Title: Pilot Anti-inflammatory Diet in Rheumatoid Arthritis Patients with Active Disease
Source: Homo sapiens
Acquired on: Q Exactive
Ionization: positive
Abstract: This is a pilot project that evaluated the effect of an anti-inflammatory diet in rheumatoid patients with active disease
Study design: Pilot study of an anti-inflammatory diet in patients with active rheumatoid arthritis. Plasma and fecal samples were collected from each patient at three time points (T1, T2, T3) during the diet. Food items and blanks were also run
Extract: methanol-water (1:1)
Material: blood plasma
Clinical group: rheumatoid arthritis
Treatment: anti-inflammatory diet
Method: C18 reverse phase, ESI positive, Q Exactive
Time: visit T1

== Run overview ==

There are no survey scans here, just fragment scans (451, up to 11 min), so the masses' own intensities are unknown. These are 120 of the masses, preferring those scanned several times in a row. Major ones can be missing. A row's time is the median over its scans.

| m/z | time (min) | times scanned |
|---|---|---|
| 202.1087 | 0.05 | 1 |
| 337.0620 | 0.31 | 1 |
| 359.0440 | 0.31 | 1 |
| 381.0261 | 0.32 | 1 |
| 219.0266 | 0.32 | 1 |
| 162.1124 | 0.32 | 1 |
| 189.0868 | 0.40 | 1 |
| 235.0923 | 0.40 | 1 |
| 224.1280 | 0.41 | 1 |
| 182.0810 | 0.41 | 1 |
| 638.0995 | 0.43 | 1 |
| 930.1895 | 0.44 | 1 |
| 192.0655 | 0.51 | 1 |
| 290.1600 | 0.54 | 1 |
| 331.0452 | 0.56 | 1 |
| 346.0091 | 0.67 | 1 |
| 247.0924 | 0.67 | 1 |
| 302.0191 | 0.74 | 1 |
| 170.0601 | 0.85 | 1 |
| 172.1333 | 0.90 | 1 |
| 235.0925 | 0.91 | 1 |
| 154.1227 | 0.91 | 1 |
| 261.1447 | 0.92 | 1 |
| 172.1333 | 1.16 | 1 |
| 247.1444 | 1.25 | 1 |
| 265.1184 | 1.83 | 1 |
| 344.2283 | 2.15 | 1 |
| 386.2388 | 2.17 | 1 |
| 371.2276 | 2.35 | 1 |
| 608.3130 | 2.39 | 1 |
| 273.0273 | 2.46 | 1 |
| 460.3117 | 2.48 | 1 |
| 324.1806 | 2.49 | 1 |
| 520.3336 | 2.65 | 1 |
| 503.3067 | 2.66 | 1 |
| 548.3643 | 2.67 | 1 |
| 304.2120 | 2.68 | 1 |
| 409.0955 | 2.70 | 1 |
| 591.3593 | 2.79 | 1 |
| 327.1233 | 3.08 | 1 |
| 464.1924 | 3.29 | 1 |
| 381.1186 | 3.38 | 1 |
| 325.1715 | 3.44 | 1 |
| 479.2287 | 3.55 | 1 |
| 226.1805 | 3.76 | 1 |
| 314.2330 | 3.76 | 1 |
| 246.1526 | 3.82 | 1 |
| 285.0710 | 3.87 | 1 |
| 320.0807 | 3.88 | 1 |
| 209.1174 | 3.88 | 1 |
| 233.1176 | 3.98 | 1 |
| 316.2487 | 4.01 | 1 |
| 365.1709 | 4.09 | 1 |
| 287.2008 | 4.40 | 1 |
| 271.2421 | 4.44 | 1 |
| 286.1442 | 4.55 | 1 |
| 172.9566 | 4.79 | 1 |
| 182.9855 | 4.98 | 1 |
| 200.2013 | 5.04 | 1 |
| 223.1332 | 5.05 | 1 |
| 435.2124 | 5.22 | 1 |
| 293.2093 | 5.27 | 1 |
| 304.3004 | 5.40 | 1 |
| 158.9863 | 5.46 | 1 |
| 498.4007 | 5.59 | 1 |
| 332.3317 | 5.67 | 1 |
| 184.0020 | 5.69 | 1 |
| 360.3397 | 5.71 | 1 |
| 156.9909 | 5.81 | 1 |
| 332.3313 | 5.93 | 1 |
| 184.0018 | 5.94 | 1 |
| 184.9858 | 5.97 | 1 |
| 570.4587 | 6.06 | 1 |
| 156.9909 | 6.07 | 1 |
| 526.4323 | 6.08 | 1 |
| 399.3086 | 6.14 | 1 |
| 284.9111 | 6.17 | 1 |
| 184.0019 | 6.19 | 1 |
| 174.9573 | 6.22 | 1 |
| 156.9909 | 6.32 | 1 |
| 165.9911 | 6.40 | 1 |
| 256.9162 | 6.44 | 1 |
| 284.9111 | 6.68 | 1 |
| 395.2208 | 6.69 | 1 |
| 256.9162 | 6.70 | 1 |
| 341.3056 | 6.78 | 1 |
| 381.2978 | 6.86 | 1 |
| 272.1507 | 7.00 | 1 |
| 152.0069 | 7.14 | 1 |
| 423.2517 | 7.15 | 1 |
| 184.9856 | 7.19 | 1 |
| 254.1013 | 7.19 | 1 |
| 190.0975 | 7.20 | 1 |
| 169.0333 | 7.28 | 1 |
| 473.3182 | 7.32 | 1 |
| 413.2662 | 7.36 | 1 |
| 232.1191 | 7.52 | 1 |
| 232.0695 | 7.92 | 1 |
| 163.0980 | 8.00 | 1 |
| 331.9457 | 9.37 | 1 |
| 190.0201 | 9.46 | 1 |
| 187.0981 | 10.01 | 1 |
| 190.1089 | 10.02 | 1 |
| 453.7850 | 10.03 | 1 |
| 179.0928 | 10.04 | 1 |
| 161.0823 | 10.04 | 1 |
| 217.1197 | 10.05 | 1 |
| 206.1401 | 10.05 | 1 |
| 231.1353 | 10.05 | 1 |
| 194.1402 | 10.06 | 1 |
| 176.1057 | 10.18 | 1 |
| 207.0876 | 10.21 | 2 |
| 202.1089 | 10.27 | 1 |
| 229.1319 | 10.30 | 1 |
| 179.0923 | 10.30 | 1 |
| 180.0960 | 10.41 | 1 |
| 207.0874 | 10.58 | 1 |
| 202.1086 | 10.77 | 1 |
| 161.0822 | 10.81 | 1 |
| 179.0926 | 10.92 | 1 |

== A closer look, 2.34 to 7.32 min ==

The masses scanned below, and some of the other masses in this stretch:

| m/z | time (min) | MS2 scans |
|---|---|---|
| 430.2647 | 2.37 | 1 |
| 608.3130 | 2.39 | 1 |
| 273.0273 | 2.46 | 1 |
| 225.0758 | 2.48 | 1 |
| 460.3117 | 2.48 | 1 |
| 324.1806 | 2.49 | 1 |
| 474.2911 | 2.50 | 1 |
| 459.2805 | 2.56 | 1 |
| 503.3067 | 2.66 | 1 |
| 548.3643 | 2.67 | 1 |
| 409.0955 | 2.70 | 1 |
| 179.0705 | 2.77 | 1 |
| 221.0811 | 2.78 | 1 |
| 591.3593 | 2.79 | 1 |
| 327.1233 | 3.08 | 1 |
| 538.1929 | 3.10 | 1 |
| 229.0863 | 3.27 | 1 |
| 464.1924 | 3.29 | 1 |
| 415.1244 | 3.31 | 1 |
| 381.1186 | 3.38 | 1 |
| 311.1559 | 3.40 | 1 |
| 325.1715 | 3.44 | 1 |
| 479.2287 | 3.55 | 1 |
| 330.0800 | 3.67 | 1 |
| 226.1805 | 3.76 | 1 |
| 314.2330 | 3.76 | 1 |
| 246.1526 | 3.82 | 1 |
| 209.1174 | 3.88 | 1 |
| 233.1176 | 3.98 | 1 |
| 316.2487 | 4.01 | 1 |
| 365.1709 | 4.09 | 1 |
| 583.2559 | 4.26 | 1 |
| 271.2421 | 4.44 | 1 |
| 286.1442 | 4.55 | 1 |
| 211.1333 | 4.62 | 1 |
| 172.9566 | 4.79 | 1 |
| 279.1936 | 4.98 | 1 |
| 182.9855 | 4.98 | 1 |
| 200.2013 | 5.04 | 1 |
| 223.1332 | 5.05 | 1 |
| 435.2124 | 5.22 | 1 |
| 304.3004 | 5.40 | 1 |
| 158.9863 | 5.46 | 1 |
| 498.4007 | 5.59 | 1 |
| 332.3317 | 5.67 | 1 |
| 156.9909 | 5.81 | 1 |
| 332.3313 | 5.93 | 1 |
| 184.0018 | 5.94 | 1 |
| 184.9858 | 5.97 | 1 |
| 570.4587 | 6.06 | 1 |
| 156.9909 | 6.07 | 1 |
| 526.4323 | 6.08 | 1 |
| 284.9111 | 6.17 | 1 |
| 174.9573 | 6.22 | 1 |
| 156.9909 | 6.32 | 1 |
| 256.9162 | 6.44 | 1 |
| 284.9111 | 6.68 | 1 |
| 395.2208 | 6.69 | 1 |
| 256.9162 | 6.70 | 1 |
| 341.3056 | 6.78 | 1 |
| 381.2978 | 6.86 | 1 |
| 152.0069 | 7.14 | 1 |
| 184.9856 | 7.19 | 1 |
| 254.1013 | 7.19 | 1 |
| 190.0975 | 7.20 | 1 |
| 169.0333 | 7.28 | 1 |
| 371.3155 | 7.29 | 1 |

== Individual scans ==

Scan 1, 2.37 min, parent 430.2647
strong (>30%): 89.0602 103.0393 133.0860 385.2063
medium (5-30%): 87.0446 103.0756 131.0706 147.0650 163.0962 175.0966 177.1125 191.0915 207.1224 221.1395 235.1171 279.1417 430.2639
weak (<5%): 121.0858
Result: C18H40NO10+; most likely C18H36O10 as [M+NH4]+. No structure assigned. Confidence 0.94.
Annotated peaks: 87.0446 C4H7O2+ | 89.0602 C4H9O2+ | 103.0393 C4H7O3+ | 103.0756 C5H11O2+ | 121.0858 C5H13O3+ | 131.0706 C6H11O3+ | 133.0860 C6H13O3+ | 147.0650 C6H11O4+ | 163.0962 C7H15O4+ | 175.0966 C8H15O4+ | 177.1125 C8H17O4+ | 191.0915 C8H15O5+ | 207.1224 C9H19O5+ | 221.1395 C10H21O5+ | 235.1171 C10H19O6+ | 385.2063 C16H33O10+ (C2H7N lost) | 430.2639 precursor
Chance of each structure for C18H36O10 [M+NH4]+: CCOC(=O)COCCOCCOCCOCCOCCOCCOCCO: 0.35 | COC(=O)CCOCCOCCOCCOCCOCCOCCOCCO: 0.13 | other: 0.52

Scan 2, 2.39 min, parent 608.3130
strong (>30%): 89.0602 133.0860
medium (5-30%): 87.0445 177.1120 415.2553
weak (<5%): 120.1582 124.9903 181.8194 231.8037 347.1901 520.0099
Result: C24H50NO16+; most likely C24H46O16 as [M+NH4]+. No structure assigned. Confidence 0.95. Class: Organooxygen compounds.
Annotated peaks: 87.0445 C4H7O2+ | 89.0602 C4H9O2+ | 133.0860 C6H13O3+ | 177.1120 C8H17O4+ | 415.2553 C18H39O10+
Chance of each structure for C24H46O16 [M+NH4]+: O=C(O)C1OC(OCCOCCOCCOCCOCCOCCOCCOCCOCCO)C(O)C(O)C1O (in silico): 0.12 | other: 0.88

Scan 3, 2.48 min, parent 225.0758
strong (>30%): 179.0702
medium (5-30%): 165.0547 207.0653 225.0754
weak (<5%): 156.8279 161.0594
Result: C11H13O5+; most likely C11H12O5 as [M+H]+. No structure assigned. Confidence 0.90.
Annotated peaks: 165.0547 C9H9O3+ (C2H4O2 lost) | 179.0702 C10H11O3+ (CH2O2 lost) | 207.0653 C11H11O4+ (H2O lost) | 225.0754 precursor

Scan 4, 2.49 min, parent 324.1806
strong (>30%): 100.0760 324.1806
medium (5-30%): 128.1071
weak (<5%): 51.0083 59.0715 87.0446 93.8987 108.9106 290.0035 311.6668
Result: C17H26NO5+; most likely C17H25NO5 as [M+H]+. No structure assigned. Confidence 0.95.
Annotated peaks: 87.0446 C4H7O2+ | 100.0760 C5H10NO+ | 128.1071 C7H14NO+ | 324.1806 precursor

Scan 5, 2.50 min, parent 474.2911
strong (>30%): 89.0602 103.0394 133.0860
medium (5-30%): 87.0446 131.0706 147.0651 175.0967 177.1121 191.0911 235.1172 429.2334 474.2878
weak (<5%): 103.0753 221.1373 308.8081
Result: C20H44NO11+; most likely C20H40O11 as [M+NH4]+. No structure assigned. Confidence 0.98.
Annotated peaks: 87.0446 C4H7O2+ | 89.0602 C4H9O2+ | 103.0394 C4H7O3+ | 131.0706 C6H11O3+ | 133.0860 C6H13O3+ | 147.0651 C6H11O4+ | 175.0967 C8H15O4+ | 177.1121 C8H17O4+ | 191.0911 C8H15O5+ | 235.1172 C10H19O6+ | 429.2334 C18H37O11+ (C2H7N lost) | 474.2878 precursor
Chance of each structure for C20H40O11 [M+NH4]+: CCOC(=O)COCCOCCOCCOCCOCCOCCOCCOCCO (in silico): 0.19 | other: 0.81

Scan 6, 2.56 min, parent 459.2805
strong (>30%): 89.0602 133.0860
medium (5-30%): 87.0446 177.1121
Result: Best structure, with high confidence: decaethylene glycol, OCCOCCOCCOCCOCCOCCOCCOCCOCCOCCO (C20H42O11, [M+H]+). Confidence 0.92. Class: Organooxygen compounds.
Annotated peaks: 87.0446 C4H7O2+ | 89.0602 C4H9O2+ from *CCOCCO | 133.0860 C6H13O3+ from *CCOCCOCCO | 177.1121 C8H17O4+ from *CCOCCOCCOCCO
Chance of each structure for C20H42O11 [M+H]+: decaethylene glycol, OCCOCCOCCOCCOCCOCCOCCOCCOCCOCCO: 0.92 | other: 0.08

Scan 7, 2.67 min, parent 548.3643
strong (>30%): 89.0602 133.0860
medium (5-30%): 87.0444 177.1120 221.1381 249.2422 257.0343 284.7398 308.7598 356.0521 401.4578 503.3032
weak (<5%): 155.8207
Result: C24H54NO12+; most likely C24H50O12 as [M+NH4]+. No structure assigned. Confidence 0.92. Class: Organooxygen compounds.
Annotated peaks: 87.0444 C4H7O2+ | 89.0602 C4H9O2+ | 133.0860 C6H13O3+ | 177.1120 C8H17O4+ | 221.1381 C10H21O5+
Chance of each structure for C24H50O12 [M+NH4]+: CCOCCOCCOCCOCCOCCOCCOCCOCCOCCOCCOCCO (in silico): 0.13 | other: 0.87

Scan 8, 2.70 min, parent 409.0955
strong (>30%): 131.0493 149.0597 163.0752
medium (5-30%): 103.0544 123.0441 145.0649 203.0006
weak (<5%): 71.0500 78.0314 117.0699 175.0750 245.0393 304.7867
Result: Composition C19H21O8S+; not identified further. Confidence 0.95. Class: Diarylheptanoids.
Annotated peaks: 71.0500 C4H7O+ | 103.0544 C8H7+ | 117.0699 C9H9+ | 123.0441 C7H7O2+ | 131.0493 C9H7O+ | 145.0649 C10H9O+ | 149.0597 C9H9O2+ | 163.0752 C10H11O2+ | 175.0750 C11H11O2+ | 203.0006 C7H7O5S+

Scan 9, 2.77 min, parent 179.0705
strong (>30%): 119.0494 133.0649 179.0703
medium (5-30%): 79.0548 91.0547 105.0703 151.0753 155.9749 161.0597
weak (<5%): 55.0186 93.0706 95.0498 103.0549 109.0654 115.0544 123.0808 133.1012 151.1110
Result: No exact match. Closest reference: 1-acetyl-2,4-dimethoxybenzene, COc1ccc(C(C)=O)c(OC)c1 ([M+H]+ 181.0859), shifted by -2.0157 (-H2). So [M+H]+ of C10H10O3. The formula is firmer than the structure.
Annotated peaks: 55.0186 C3H3O+ | 79.0548 C6H7+ | 91.0547 C7H7+ (C3H4O3 lost) | 93.0706 C7H9+ (C3H2O3 lost) | 95.0498 C6H7O+ (C4H4O2 lost) | 103.0549 C8H7+ (C2H4O3 lost) | 105.0703 C8H9+ (C2H2O3 lost) | 109.0654 C7H9O+ (C3H2O2 lost) | 115.0544 C9H7+ (CH2O2 + H2O lost) | 119.0494 C8H7O+ (C2H4O2 lost) | 123.0808 C8H11O+ (C2O2 lost) | 133.0649 C9H9O+ (CH2O2 lost) | 151.0753 C9H11O2+ (CO lost) | 161.0597 C10H9O2+ (H2O lost) | 179.0703 precursor

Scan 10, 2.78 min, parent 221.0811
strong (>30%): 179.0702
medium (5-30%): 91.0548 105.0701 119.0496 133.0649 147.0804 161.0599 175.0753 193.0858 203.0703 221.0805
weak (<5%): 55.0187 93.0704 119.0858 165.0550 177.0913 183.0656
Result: Composition C12H13O4+; not identified further. Confidence 1.00.
Annotated peaks: 91.0548 C7H7+ | 105.0701 C8H9+ | 119.0496 C8H7O+ | 133.0649 C9H9O+ (C3H4O3 lost) | 147.0804 C10H11O+ (C2H2O3 lost) | 161.0599 C10H9O2+ (C2H4O2 lost) | 165.0550 C9H9O3+ (C3H4O lost) | 175.0753 C11H11O2+ (CH2O2 lost) | 177.0913 C11H13O2+ (CO2 lost) | 179.0702 C10H11O3+ (C2H2O lost) | 183.0656 C9H11O4+ (C3H2 lost) | 193.0858 C11H13O3+ (CO lost) | 203.0703 C12H11O3+ (H2O lost) | 221.0805 precursor

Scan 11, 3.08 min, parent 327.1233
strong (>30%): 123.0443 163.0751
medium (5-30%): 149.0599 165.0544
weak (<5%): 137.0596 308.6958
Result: Composition C19H19O5+; not identified further. Confidence 1.00.
Annotated peaks: 123.0443 C7H7O2+ | 137.0596 C8H9O2+ | 149.0599 C9H9O2+ | 163.0751 C10H11O2+ | 165.0544 C9H9O3+

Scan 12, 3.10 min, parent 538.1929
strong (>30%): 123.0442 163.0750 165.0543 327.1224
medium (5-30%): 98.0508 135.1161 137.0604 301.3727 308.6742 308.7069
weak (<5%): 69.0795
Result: Tentative composition C25H32NO12+. Confidence 0.72.
Annotated peaks: 123.0442 C7H7O2+ | 135.1161 C10H15+ | 137.0604 C8H9O2+ | 163.0750 C10H11O2+ | 165.0543 C9H9O3+ | 327.1224 C19H19O5+

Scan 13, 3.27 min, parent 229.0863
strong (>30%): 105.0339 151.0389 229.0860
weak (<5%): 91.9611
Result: C14H13O3+; most likely C14H12O3 as [M+H]+. No structure assigned. Confidence 0.95.
Annotated peaks: 105.0339 C7H5O+ | 151.0389 C8H7O3+ (C6H6 lost) | 229.0860 precursor
Chance of each structure for C14H12O3 [M+H]+: oxybenzone, COc1ccc(C(=O)c2ccccc2)c(O)c1: 0.44 | (2-hydroxy-5-methoxyphenyl)-phenylmethanone, COc1ccc(O)c(C(=O)c2ccccc2)c1: 0.06 | (4-hydroxy-3-methoxyphenyl)-phenylmethanone, COc1cc(C(=O)c2ccccc2)ccc1O: 0.04 | (2,6-dihydroxy-4-methylphenyl)-phenylmethanone, Cc1cc(O)c(C(=O)c2ccccc2)c(O)c1: 0.03 | other: 0.43

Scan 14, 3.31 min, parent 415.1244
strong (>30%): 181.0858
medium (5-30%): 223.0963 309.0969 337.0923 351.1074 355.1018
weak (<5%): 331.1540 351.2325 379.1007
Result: Tentative composition C18H23O11+. Confidence 0.86.
Annotated peaks: 181.0858 C10H13O3+ | 223.0963 C12H15O4+ | 309.0969 C15H17O7+ | 337.0923 C16H17O8+ (C2H6O3 lost) | 351.1074 C17H19O8+ (CH2O2 + H2O lost) | 355.1018 C16H19O9+ (C2H4O2 lost)

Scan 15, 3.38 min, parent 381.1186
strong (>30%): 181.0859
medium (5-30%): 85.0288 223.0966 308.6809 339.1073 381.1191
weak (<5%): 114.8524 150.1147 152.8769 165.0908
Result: Tentative composition C18H21O9+. Another ion of the same compound would help confirm this. Confidence 0.58.
Annotated peaks: 85.0288 C4H5O2+ | 165.0908 C10H13O2+ | 181.0859 C10H13O3+ | 223.0966 C12H15O4+ | 339.1073 C16H19O8+ (C2H2O lost) | 381.1191 precursor

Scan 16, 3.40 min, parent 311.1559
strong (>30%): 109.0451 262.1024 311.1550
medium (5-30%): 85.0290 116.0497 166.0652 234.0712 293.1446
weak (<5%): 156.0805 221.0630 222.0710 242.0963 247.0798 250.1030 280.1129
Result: [M+H]+ of C19H19FN2O. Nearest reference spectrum N-desmethyl-citalopram, CNCCCC1(c2ccc(F)cc2)OCc2cc(C#N)ccc21; the fit is partial, so an isomer is as likely.
Annotated peaks: 109.0451 C7H6F+ | 156.0805 C11H10N+ | 166.0652 C12H8N+ | 222.0710 C15H9FN+ (C4H11NO lost) | 234.0712 C16H9FN+ | 250.1030 C17H13FN+ (C2H7NO lost) | 262.1024 C18H13FN+ | 293.1446 C19H18FN2+ (H2O lost) | 311.1550 precursor

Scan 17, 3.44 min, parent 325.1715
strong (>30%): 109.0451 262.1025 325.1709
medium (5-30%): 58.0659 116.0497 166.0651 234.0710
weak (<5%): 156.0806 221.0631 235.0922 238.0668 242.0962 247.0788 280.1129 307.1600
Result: [M+H]+ of Citalopram (C20H21FN2O); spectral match. CN(C)CCCC1(c2ccc(F)cc2)OCc2cc(C#N)ccc21. Compound class: Benzene and substituted derivatives.
Annotated peaks: 58.0659 C3H8N+ dimethyliminium | 109.0451 C7H6F+ fluorobenzyl | 116.0497 C8H6N+ | 156.0806 C11H10N+ | 166.0651 C12H8N+ | 235.0922 C17H12F+ (C3H10N2O lost) | 238.0668 C15H9FNO+ from *C1(c2ccc(F)cc2)OCc2cc(C#N)ccc21 | 262.1025 C18H13FN+ | 280.1129 C18H15FNO+ (C2H7N lost) | 307.1600 C20H20FN2+ (H2O lost) | 325.1709 precursor

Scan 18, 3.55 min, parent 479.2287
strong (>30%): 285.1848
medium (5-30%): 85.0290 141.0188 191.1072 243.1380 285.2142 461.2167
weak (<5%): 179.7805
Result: Composition C25H35O9+; not identified further. A better scan would help confirm this. Confidence 0.91.
Annotated peaks: 85.0290 C4H5O2+ | 141.0188 C6H5O4+ | 191.1072 C12H15O2+ | 243.1380 C16H19O2+ | 285.1848 C19H25O2+ | 461.2167 C25H33O8+ (H2O lost)

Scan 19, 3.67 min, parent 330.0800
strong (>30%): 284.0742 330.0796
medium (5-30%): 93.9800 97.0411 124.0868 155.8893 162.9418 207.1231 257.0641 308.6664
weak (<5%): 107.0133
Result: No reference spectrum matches. No confident formula. Losses from the precursor: CH2O2 to 284.0742. Small ions: 124.0868 C6H10N3+.

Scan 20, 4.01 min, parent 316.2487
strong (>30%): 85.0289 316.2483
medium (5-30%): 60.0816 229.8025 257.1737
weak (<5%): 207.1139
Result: Fragments are those of a acylcarnitine. Mass fits CAR 10:0, C17H33NO4, as [M+H]+.
Annotated peaks: 60.0816 C3H10N+ | 85.0289 C4H5O2+ | 316.2483 precursor

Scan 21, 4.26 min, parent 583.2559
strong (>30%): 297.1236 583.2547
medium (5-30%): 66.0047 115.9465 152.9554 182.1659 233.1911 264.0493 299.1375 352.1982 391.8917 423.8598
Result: Composition C33H35N4O6+; not identified further. Confidence 0.92.
Annotated peaks: 182.1659 C10H20N3+ | 233.1911 C16H25O+ | 297.1236 C17H17N2O3+ | 299.1375 C14H21NO6+• | 583.2547 precursor
Chance of each structure for C33H34N4O6 [M+H]+: C=CC1=C(C)C(=O)NC1=Cc1[nH]c(Cc2[nH]c3c(c2CCC(=O)O)C(C)C2=C(C=C)C(=O)NC2=C3)c(CCC(=O)O)c1C: 0.16 | other: 0.84

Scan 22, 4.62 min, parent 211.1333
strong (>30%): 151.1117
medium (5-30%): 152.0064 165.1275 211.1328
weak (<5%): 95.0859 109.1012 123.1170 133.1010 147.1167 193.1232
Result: C12H19O3+; most likely C12H18O3 as [M+H]+. No structure assigned. Confidence 0.90.
Annotated peaks: 151.1117 C10H15O+ (C2H4O2 lost) | 165.1275 C11H17O+ (CH2O2 lost) | 211.1328 precursor
Chance of each structure for C12H18O3 [M+H]+: Jasmonic acid, CCC=CCC1C(=O)CCC1CC(=O)O: 0.21 | CCCc1oc(CCC(=O)O)c(C)c1C (in silico): 0.09 | other: 0.70

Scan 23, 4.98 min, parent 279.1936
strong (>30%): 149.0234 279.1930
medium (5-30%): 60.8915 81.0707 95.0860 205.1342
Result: Tentative composition C15H28NaO3+. Another ion of the same compound would help confirm this.

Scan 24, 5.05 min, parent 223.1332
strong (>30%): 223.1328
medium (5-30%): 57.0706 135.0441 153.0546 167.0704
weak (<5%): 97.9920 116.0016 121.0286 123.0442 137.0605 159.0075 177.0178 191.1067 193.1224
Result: Composition C13H19O3+; not identified further. Confidence 0.99.
Annotated peaks: 57.0706 C4H9+ | 121.0286 C7H5O2+ | 123.0442 C7H7O2+ | 135.0441 C8H7O2+ (C5H12O lost) | 137.0605 C8H9O2+ (C5H10O lost) | 153.0546 C8H9O3+ (C5H10 lost) | 167.0704 C9H11O3+ (C4H8 lost) | 191.1067 C12H15O2+ (CH4O lost) | 193.1224 C12H17O2+ (CH2O lost) | 223.1328 precursor

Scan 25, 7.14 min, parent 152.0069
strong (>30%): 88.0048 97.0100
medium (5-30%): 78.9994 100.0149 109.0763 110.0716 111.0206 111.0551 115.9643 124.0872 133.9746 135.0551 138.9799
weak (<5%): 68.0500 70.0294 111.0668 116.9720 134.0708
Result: Tentative composition C3H3N3NaO3+. Another ion of the same compound would help confirm this. Much of the strong signal is not assigned to this ion.

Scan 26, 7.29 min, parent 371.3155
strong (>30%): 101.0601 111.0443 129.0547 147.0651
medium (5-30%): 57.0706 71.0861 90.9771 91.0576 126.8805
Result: [M+H]+ of Di(2-ethylhexyl) adipate (C22H42O4); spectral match. C(C)C(CCCC)COC(=O)CCCCC(=O)OCC(CC)CCCC. (Lipids and lipid-like molecules / Fatty Acyls).
Annotated peaks: 57.0706 C4H9+ from *CCCC | 71.0861 C5H11+ | 101.0601 C5H9O2+ | 111.0443 C6H7O2+ | 129.0547 C6H9O3+ | 147.0651 C6H11O4+

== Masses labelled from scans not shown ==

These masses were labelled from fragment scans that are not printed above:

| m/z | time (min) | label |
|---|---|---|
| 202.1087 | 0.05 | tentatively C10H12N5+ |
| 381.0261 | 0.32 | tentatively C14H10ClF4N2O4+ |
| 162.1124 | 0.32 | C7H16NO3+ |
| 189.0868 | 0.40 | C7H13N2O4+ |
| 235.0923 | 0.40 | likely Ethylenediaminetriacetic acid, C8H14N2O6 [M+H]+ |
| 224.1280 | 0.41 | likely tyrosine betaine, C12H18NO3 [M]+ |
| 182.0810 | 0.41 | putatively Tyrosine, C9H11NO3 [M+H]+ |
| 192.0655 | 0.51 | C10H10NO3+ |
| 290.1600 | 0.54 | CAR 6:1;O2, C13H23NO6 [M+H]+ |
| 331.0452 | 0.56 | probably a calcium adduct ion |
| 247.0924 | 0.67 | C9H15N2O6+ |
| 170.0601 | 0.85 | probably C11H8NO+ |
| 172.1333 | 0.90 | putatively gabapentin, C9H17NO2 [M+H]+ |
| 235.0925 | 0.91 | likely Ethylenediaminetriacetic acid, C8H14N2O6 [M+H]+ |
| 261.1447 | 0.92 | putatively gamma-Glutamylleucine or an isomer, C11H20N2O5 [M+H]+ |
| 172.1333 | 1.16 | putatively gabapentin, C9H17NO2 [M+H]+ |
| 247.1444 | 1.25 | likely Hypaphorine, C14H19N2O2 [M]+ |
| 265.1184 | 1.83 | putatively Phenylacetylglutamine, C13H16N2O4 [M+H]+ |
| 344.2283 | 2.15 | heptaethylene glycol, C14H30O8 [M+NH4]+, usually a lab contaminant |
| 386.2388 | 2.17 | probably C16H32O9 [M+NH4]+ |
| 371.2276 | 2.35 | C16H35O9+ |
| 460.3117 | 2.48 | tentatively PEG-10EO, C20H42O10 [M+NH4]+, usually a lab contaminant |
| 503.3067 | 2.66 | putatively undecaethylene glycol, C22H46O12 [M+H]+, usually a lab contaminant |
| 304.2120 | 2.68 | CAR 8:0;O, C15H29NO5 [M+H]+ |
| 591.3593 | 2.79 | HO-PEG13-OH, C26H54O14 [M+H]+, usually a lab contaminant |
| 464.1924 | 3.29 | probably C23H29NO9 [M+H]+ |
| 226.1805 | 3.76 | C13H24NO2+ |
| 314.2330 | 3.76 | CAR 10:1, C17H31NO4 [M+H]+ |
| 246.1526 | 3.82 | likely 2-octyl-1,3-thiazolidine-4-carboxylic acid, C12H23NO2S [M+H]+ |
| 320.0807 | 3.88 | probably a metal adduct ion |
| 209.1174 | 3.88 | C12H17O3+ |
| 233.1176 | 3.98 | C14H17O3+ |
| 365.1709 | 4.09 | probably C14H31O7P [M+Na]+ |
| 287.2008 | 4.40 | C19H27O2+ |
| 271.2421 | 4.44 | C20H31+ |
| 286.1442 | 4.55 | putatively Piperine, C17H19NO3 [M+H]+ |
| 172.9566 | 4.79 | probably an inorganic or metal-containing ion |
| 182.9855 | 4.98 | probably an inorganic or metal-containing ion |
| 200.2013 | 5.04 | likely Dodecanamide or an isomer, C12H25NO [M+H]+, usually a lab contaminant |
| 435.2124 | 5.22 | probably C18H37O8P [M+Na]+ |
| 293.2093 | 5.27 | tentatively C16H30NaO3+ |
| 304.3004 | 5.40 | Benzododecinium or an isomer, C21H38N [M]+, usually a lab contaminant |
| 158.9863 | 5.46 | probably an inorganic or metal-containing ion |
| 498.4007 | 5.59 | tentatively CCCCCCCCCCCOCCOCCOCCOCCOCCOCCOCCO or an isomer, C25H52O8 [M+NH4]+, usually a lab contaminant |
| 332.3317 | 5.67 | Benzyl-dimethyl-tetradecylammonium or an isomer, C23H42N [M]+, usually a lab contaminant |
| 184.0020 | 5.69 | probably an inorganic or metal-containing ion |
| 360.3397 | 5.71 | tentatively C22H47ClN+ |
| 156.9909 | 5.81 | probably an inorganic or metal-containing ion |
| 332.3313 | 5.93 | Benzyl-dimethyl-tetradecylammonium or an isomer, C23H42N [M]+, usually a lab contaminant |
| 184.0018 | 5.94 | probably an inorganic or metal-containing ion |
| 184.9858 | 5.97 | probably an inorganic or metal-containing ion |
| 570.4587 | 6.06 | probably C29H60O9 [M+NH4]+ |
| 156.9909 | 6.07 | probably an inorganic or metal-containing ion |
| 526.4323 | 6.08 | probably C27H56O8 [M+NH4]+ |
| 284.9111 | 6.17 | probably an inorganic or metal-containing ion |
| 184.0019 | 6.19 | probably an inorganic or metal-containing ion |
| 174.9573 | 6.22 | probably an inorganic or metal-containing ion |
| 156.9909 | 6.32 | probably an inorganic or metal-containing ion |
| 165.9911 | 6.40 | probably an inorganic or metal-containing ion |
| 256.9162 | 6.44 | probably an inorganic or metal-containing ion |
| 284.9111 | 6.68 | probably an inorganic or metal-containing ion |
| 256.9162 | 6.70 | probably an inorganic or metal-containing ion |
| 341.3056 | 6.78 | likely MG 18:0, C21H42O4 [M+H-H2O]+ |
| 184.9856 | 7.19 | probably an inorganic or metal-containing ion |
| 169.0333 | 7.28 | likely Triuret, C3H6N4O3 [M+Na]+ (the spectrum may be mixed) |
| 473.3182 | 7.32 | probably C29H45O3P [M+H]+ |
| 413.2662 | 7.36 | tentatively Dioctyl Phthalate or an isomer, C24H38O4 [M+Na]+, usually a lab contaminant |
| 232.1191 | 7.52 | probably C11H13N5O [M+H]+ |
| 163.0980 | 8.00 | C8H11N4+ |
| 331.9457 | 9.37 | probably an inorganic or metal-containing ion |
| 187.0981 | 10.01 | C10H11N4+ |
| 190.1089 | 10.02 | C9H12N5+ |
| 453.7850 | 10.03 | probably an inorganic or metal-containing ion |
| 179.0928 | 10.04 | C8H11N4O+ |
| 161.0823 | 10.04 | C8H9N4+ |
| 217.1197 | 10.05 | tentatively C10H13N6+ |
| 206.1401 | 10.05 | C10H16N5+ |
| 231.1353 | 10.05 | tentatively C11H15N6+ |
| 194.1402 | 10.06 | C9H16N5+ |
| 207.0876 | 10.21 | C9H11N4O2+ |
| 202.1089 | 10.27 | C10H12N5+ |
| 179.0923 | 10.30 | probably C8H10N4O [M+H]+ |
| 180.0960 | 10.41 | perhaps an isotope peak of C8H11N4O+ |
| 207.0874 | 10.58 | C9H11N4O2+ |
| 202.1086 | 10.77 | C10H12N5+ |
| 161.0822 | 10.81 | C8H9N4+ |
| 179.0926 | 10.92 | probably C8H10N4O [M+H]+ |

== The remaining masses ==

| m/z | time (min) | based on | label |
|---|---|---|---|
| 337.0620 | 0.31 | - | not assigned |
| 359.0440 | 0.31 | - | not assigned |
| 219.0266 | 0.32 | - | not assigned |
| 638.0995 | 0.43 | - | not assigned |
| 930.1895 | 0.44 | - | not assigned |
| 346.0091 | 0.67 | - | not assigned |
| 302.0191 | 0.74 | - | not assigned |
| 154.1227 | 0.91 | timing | probably [M+H-H2O]+ of the molecule that gives 172.1333 (putatively gabapentin) |
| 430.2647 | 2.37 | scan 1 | probably C18H36O10 [M+NH4]+ |
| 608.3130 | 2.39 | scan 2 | probably C24H46O16 [M+NH4]+ |
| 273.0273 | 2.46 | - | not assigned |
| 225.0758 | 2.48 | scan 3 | probably C11H12O5 [M+H]+ |
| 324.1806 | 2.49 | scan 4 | probably C17H25NO5 [M+H]+ |
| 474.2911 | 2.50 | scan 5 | probably C20H40O11 [M+NH4]+ |
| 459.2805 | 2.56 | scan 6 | decaethylene glycol, C20H42O11 [M+H]+, usually a lab contaminant |
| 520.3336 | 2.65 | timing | probably [M+NH4]+ of the molecule that gives 503.3067 (putatively undecaethylene glycol), usually a lab contaminant |
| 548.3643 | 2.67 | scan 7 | probably C24H50O12 [M+NH4]+, in a PEG-type series, so probably a contaminant |
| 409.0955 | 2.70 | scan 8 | C19H21O8S+ |
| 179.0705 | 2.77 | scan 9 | probably C10H10O3 [M+H]+ |
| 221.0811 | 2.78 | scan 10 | C12H13O4+ |
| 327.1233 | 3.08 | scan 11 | C19H19O5+ |
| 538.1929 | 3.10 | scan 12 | tentatively C25H32NO12+ |
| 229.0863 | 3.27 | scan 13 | probably C14H12O3 [M+H]+ |
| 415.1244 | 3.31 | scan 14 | tentatively C18H23O11+ |
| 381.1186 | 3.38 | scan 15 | tentatively C18H21O9+ |
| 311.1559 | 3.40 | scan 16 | tentatively N-desmethyl-citalopram or an isomer, C19H19FN2O [M+H]+ |
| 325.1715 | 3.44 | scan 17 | putatively Citalopram, C20H21FN2O [M+H]+ |
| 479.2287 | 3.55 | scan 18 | probably C25H35O9+ |
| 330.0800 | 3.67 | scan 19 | not assigned |
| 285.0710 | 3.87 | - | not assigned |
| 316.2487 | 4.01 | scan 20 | CAR 10:0, C17H33NO4 [M+H]+ |
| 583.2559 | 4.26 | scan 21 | C33H35N4O6+ |
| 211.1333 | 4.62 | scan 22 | probably C12H18O3 [M+H]+ |
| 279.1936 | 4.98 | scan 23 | tentatively C15H28NaO3+ |
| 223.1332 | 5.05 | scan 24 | C13H19O3+ |
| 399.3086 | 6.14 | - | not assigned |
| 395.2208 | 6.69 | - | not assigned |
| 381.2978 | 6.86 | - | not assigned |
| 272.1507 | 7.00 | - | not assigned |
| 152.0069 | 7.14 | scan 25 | tentatively C3H3N3NaO3+ (the spectrum may be mixed) |
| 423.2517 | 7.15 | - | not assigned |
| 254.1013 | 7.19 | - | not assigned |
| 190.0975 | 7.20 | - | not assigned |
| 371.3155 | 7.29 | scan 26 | putatively Di(2-ethylhexyl) adipate, C22H42O4 [M+H]+, usually a lab contaminant |
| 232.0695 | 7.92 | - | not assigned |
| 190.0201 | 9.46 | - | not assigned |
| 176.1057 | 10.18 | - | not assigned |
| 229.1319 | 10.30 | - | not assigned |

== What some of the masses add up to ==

- At 0.90 min, 2 masses probably come from one molecule, putatively gabapentin (C9H17NO2): 172.1333 [M+H]+ and 154.1227 [M+H-H2O]+.
- At 2.66 min, 2 masses probably come from one molecule, putatively undecaethylene glycol (C22H46O12), usually a lab contaminant: 503.3067 [M+H]+ and 520.3336 [M+NH4]+.